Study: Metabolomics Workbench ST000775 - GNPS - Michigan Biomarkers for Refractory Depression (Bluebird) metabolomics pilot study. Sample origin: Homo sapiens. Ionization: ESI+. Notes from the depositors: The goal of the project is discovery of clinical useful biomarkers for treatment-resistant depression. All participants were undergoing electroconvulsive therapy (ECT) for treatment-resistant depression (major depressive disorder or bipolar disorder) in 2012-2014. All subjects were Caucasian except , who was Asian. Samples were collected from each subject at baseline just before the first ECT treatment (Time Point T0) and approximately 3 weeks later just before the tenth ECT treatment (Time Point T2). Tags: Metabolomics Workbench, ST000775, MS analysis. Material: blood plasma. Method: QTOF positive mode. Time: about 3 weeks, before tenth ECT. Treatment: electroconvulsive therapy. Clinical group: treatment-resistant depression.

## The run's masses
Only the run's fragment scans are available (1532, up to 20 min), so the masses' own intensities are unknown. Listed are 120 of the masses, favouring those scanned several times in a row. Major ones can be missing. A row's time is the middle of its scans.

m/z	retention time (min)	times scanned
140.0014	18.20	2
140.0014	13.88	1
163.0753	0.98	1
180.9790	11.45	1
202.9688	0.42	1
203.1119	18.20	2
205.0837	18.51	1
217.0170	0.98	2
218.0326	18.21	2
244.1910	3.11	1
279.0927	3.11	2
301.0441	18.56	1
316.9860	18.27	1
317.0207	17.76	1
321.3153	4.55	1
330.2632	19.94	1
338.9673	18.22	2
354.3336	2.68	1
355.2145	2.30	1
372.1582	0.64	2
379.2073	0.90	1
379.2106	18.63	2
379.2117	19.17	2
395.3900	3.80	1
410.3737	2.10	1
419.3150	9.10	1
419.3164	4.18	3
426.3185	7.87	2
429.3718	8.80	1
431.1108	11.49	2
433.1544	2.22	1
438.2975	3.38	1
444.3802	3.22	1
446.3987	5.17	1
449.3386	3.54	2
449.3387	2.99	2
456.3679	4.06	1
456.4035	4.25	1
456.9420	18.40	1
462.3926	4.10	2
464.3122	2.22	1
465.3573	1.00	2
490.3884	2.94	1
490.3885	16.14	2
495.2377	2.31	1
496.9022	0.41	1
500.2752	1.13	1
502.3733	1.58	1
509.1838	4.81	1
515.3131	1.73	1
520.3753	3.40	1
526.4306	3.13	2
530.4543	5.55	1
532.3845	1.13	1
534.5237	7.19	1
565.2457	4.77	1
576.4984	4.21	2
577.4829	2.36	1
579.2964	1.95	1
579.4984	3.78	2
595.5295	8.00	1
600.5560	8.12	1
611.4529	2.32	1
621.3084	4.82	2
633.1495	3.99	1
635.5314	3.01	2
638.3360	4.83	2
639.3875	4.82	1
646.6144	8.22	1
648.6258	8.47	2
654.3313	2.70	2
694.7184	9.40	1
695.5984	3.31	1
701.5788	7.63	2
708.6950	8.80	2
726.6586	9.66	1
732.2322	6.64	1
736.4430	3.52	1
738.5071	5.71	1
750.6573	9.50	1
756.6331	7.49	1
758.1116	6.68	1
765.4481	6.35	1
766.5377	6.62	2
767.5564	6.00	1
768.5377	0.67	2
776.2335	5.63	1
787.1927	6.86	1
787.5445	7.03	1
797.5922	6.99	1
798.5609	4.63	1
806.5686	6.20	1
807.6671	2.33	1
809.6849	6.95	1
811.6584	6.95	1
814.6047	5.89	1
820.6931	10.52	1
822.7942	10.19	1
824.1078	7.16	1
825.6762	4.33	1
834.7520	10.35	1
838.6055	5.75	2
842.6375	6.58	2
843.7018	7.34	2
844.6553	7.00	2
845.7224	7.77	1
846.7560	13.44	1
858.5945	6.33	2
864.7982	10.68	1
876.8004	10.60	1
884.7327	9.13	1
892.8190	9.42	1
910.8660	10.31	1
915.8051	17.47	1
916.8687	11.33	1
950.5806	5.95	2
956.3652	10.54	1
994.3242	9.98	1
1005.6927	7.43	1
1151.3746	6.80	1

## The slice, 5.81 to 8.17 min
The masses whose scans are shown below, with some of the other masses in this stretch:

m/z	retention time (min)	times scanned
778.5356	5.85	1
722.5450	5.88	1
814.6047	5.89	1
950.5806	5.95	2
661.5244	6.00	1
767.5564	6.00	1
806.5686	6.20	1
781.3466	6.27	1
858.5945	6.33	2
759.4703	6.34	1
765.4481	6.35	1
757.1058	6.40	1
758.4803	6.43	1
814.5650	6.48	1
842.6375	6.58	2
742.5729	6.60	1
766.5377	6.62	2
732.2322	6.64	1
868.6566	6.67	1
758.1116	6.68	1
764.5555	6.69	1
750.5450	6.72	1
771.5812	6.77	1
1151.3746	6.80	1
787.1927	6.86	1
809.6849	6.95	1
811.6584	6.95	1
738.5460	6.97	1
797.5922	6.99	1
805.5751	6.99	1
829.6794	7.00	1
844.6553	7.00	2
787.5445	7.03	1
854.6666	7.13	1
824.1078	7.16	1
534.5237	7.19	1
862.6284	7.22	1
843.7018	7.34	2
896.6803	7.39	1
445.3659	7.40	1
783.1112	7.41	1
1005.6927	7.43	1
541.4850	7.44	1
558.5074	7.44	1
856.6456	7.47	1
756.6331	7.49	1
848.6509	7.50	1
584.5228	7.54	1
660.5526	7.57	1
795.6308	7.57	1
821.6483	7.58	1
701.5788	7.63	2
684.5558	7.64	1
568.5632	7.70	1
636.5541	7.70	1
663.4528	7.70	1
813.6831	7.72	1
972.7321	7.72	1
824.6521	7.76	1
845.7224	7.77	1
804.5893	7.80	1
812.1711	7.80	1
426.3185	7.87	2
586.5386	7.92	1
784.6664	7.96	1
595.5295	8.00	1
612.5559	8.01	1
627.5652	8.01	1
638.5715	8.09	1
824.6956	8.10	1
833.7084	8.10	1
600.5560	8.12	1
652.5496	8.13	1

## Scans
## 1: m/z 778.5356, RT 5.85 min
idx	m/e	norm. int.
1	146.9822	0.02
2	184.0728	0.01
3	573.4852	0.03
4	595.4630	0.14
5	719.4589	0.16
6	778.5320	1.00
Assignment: Tentative composition C42H78NNaO8P+. Confidence 0.51. Likely class: Glycerophospholipids.
Assigned peaks: 778.5320: precursor | 719.4589: C39H69NaO8P+ | 146.9822: C2H5NaO4P+

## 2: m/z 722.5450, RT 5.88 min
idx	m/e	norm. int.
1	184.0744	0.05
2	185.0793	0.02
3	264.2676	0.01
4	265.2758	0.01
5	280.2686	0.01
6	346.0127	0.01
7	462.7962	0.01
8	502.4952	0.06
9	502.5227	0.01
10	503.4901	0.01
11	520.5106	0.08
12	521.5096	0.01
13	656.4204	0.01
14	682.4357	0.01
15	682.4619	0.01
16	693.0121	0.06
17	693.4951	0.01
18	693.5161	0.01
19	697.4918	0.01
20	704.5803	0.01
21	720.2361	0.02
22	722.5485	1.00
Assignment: Tentative composition C40H78NNaO6P+. Another ion of the same compound would help confirm this. Confidence 0.71.
Assigned peaks: 722.5485: precursor | 693.5161: C39H75NaO6P+ | 520.5106: C34H66NO2+ | 502.4952: C32H65NNaO+

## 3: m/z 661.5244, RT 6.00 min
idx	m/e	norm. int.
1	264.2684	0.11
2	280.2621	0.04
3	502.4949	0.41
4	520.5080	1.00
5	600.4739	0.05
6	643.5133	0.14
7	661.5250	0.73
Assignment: Probably PE-Cer 34:1;O2, C36H73N2O6P, as [M+H]+. Confidence 0.73.
Assigned peaks: 661.5250: precursor | 600.4739: C34H67NO5P+ | 520.5080: C34H66NO2+ | 280.2621: C18H34NO+ | 264.2684: C18H34N+

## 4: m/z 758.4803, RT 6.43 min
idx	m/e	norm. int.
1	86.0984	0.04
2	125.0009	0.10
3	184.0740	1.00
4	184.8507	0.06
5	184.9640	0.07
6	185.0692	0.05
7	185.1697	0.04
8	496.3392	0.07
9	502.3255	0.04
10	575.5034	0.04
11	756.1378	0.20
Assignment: Tentative formulas, best first: C36H73NO13P+ 0.09.

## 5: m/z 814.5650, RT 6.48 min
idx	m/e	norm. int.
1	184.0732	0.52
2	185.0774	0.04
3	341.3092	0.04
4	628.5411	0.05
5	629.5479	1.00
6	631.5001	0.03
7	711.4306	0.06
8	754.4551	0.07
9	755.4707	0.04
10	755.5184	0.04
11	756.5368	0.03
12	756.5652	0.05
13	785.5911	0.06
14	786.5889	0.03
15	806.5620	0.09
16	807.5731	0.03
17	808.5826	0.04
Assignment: Tentative composition C46H82NNaO7P+. Another ion of the same compound would help confirm this. Confidence 0.59.

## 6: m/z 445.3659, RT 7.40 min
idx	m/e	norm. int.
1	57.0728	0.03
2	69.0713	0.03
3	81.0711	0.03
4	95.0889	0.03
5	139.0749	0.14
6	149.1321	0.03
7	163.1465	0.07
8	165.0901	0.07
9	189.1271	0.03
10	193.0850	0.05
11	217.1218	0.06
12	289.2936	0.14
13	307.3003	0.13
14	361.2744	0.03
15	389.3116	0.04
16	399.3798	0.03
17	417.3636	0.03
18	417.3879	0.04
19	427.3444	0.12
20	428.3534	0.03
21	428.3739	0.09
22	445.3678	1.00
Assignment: Tentative composition C29H49O3+. The call may need more than this one scan.

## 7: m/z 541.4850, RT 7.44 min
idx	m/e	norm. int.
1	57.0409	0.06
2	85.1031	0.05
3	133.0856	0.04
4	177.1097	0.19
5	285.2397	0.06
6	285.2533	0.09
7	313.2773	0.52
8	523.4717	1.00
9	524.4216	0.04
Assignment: Tentative composition C33H65O5+. Another ion of the same compound would help confirm this. Confidence 0.73.
Assigned peaks: 523.4717: C33H63O4+

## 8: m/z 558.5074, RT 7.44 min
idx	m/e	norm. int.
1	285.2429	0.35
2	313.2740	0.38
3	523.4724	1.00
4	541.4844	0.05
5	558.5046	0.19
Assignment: Fragments are those of a diacylglycerol. Mass fits DG 14:0_16:0, C33H64O5, as [M+NH4]+.
Assigned peaks: 558.5046: precursor | 541.4844: C33H65O5+ | 523.4724: C33H63O4+ | 313.2740: C19H37O3+ | 285.2429: C17H33O3+

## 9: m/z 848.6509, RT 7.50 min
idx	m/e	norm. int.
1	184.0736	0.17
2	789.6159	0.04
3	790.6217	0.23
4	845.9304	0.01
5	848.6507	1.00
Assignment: [M+H]+ of PC O-42:6, C50H90NO7P (rule-based lipid annotation).
Assigned peaks: 848.6507: precursor | 790.6217: C48H87O6P+• | 789.6159: C48H86O6P+ | 184.0736: C5H15NO4P+

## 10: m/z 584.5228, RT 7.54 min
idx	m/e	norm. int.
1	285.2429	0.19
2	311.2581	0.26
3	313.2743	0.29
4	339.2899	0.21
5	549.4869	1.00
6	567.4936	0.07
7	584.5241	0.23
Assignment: Fragments are those of a diacylglycerol. Mass fits DG 32:1, C35H66O5, as [M+NH4]+.
Assigned peaks: 584.5241: precursor | 549.4869: C35H65O4+ | 339.2899: C21H39O3+ | 313.2743: C19H37O3+ | 311.2581: C19H35O3+ | 285.2429: C17H33O3+

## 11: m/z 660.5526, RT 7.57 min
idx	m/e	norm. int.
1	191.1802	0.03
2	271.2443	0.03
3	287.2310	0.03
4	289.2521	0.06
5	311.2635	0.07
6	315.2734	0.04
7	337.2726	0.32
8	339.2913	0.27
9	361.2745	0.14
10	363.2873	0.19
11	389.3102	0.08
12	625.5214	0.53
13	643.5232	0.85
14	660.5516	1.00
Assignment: diacylglycerol; DG 38:5; C41H70O5; [M+NH4]+.
Assigned peaks: 660.5516: precursor | 625.5214: C41H69O4+ | 363.2873: C23H39O3+ | 361.2745: C23H37O3+ | 339.2913: C21H39O3+ | 337.2726: C21H37O3+ | 289.2521: C20H33O+

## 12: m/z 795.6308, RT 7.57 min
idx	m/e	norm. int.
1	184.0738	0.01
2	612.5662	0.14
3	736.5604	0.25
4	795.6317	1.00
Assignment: Ion C44H89N2NaO6P+, likely [M+Na]+ of C44H89N2O6P; structure open. Confidence 0.95. Likely class: Sphingolipids.
Assigned peaks: 795.6317: precursor | 736.5604: C41H80NNaO6P+

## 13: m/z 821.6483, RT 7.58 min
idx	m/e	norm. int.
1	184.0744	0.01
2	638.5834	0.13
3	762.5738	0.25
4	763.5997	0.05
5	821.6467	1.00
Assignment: Ion C46H91N2NaO6P+, likely [M+Na]+ of C46H91N2O6P; structure open. Confidence 0.98. Likely class: Sphingolipids.
Assigned peaks: 821.6467: precursor | 763.5997: C44H85NaO6P+ | 762.5738: C43H82NNaO6P+

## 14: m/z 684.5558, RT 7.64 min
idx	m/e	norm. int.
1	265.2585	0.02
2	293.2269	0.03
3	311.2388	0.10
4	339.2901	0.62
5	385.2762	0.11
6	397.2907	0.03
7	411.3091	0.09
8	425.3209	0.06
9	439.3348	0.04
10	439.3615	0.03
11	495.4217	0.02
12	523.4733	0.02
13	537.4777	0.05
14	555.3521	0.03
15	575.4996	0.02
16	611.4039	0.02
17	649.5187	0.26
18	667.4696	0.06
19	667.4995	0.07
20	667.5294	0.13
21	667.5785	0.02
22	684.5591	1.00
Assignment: Fragments are those of a diacylglycerol. Mass fits DG 18:1_22:6, C43H70O5, as [M+NH4]+. Double-bond positions are not determined.
Assigned peaks: 684.5591: precursor | 667.5294: C43H71O5+ | 649.5187: C43H69O4+ | 411.3091: C24H43O5+ | 385.2762: C25H37O3+ | 339.2901: C21H39O3+ | 311.2388: C22H31O+ | 293.2269: C22H29+

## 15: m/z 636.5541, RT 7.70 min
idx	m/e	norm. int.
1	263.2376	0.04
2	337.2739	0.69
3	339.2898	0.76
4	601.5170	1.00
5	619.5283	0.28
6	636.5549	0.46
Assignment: Level 3: DG 18:1_18:2 | C39H70O5 | [M+NH4]+.
Assigned peaks: 636.5549: precursor | 619.5283: C39H71O5+ | 601.5170: C39H69O4+ | 339.2898: C21H39O3+ | 337.2739: C21H37O3+ | 263.2376: C18H31O+

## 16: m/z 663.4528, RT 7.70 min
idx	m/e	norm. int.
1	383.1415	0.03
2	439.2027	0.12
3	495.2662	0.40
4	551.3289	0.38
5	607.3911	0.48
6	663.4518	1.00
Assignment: Putatively Tris(2,4-di-tert-butylphenyl)phosphate (C42H63O4P, [M+H]+): CC(C)(C)c1ccc(OP(=O)(Oc2ccc(C(C)(C)C)cc2C(C)(C)C)Oc2ccc(C(C)(C)C)cc2C(C)(C)C)c(C(C)(C)C)c1. Belongs to Organic phosphoric acids and derivatives.
Assigned peaks: 663.4518: precursor | 607.3911: C38H56O4P+ | 551.3289: C34H48O4P+ | 495.2662: C30H40O4P+ | 439.2027: C26H32O4P+ | 383.1415: C22H24O4P+

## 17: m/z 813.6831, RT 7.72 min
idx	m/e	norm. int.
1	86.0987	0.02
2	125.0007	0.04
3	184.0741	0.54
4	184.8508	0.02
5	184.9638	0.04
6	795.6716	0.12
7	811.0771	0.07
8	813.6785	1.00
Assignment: [M+H]+ of SM 42:2;O2, C47H93N2O6P (rule-based lipid annotation).
Assigned peaks: 813.6785: precursor | 795.6716: C47H92N2O5P+ | 184.0741: C5H15NO4P+ | 125.0007: C2H6O4P+

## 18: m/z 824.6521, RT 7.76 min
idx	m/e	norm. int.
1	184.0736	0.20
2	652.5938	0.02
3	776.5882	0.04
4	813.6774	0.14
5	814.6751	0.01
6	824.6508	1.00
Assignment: ether phosphatidylcholine; PC O-40:4; C48H90NO7P; [M+H]+.
Assigned peaks: 824.6508: precursor | 184.0736: C5H15NO4P+

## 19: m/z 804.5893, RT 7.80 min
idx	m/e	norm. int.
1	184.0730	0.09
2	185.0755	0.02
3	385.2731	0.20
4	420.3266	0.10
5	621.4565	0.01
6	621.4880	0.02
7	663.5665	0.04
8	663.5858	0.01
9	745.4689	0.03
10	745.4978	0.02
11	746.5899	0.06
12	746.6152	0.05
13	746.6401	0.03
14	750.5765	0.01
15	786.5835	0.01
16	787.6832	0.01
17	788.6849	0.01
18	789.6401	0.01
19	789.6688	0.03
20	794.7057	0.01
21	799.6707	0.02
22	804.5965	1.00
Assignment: Ion formula C47H83NO7P+; adduct and structure open. Confidence 0.93. Likely class: Glycerophospholipids. A better scan would help confirm this.
Assigned peaks: 804.5965: precursor | 786.5835: C47H81NO6P+ | 750.5765: C44H81NO6P+ | 663.5858: C42H80O3P+ | 184.0730: C5H15NO4P+

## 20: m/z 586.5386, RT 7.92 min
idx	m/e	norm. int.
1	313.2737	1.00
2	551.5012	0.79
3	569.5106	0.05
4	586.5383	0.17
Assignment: Fragments are those of a diacylglycerol. Mass fits DG 16:0_16:0, C35H68O5, as [M+NH4]+. Branching and the place of the chain on the backbone are not determined.
Assigned peaks: 586.5383: precursor | 551.5012: C35H67O4+ | 313.2737: C19H37O3+

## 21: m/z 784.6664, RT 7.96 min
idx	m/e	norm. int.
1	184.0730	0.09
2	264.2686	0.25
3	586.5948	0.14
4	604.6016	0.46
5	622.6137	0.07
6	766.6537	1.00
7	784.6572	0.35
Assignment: Ion C46H90NO8+, likely [M+H]+ of C46H89NO8; structure open. Confidence 1.00. Likely class: Sphingolipids.
Assigned peaks: 766.6537: C46H88NO7+ | 622.6137: C40H80NO3+ | 604.6016: C40H78NO2+ | 586.5948: C40H76NO+ | 264.2686: C18H34N+

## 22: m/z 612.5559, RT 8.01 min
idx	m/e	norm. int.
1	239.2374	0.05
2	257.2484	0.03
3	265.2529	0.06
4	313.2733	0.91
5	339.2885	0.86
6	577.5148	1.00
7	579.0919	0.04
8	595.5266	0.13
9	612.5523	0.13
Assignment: [M+NH4]+ of DG 16:0_18:1, C37H70O5 (rule-based lipid annotation).
Assigned peaks: 612.5523: precursor | 595.5266: C37H71O5+ | 339.2885: C21H39O3+ | 313.2733: C19H37O3+ | 265.2529: C18H33O+ | 239.2374: C16H31O+

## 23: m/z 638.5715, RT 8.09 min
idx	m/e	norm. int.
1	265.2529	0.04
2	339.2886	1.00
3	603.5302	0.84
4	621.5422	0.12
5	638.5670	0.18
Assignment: Level 3: DG 18:1_18:1 | C39H72O5 | [M+NH4]+.
Assigned peaks: 638.5670: precursor | 621.5422: C39H73O5+ | 339.2886: C21H39O3+ | 265.2529: C18H33O+

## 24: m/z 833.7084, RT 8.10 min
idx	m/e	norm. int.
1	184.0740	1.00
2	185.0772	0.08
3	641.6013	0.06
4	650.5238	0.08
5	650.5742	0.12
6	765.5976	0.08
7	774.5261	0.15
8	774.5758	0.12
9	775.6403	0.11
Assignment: Ion C47H98N2O7P+, likely [M+H]+ of C47H97N2O7P; structure open. Confidence 0.87.
Assigned peaks: 641.6013: C40H82O3P+ | 184.0740: C5H15NO4P+

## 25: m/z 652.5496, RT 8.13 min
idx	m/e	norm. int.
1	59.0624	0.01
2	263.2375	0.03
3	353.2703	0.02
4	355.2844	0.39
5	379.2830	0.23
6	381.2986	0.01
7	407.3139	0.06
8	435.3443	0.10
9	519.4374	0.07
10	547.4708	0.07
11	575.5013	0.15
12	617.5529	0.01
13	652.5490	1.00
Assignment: Lipid: TG 36:2 (C39H70O6, [M+NH4]+).
Assigned peaks: 652.5490: precursor | 575.5013: C37H67O4+ | 547.4708: C35H63O4+ | 407.3139: C25H43O4+ | 379.2830: C23H39O4+ | 355.2844: C21H39O4+ | 353.2703: C21H37O4+ | 263.2375: C18H31O+

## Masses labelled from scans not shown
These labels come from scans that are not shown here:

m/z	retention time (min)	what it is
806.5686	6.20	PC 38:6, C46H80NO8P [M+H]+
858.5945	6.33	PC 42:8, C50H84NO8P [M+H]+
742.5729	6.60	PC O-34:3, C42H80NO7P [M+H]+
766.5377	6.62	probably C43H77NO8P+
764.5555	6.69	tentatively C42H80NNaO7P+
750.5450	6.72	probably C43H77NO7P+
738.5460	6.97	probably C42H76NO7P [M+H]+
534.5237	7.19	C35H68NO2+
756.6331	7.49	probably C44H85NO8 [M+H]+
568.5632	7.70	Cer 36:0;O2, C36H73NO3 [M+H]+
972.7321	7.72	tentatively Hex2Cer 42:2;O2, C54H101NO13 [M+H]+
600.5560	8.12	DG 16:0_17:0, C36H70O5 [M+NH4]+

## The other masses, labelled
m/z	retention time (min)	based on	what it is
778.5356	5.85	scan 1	tentatively C42H78NNaO8P+
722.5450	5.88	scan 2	tentatively C40H78NNaO6P+
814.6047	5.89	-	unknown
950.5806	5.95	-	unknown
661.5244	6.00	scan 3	likely PE-Cer 34:1;O2, C36H73N2O6P [M+H]+
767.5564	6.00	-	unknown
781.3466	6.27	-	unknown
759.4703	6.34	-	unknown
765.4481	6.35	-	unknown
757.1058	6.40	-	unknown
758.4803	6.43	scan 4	unknown
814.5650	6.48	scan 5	tentatively C46H82NNaO7P+
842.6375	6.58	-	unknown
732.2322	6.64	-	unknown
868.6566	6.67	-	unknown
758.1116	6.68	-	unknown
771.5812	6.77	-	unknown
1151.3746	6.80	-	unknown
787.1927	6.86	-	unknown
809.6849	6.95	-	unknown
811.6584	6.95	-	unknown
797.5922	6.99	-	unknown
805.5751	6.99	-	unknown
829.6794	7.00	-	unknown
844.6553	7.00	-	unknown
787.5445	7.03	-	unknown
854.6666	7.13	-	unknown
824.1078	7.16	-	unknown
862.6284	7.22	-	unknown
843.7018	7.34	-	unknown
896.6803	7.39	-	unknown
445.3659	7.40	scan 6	tentatively C29H49O3+
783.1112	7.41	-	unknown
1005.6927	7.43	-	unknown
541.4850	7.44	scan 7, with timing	probably [M+H]+ of the molecule that gives 558.5074 (DG 14:0_16:0)
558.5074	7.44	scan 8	DG 14:0_16:0, C33H64O5 [M+NH4]+
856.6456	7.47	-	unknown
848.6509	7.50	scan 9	PC O-42:6, C50H90NO7P [M+H]+
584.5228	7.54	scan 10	DG 32:1, C35H66O5 [M+NH4]+
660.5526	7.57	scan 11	DG 38:5, C41H70O5 [M+NH4]+
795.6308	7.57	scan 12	probably C44H89N2O6P [M+Na]+
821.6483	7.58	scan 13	probably C46H91N2O6P [M+Na]+
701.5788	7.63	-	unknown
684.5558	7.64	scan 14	DG 18:1_22:6, C43H70O5 [M+NH4]+
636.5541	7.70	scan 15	DG 18:1_18:2, C39H70O5 [M+NH4]+
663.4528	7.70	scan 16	putatively Tris(2,4-di-tert-butylphenyl)phosphate, C42H63O4P [M+H]+, usually a lab contaminant
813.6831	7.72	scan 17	SM 42:2;O2, C47H93N2O6P [M+H]+
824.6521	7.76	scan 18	PC O-40:4, C48H90NO7P [M+H]+
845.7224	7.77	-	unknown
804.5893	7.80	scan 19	probably C47H83NO7P+
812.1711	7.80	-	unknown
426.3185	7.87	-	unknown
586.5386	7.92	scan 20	DG 16:0_16:0, C35H68O5 [M+NH4]+
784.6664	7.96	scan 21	probably C46H89NO8 [M+H]+
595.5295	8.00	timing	probably [M+H]+ of the molecule that gives 612.5559 (DG 16:0_18:1)
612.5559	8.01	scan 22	DG 16:0_18:1, C37H70O5 [M+NH4]+
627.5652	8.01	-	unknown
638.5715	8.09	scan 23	DG 18:1_18:1, C39H72O5 [M+NH4]+
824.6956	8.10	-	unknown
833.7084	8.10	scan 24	probably C47H97N2O7P [M+H]+
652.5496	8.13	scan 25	TG 36:2, C39H70O6 [M+NH4]+

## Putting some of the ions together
- At 7.44 min, 2 masses probably come from one molecule, DG 14:0_16:0 (C33H64O5): 558.5074 [M+NH4]+ and 541.4850 [M+H]+.
- At 8.01 min, 2 masses probably come from one molecule, DG 16:0_18:1 (C37H70O5): 612.5559 [M+NH4]+ and 595.5295 [M+H]+.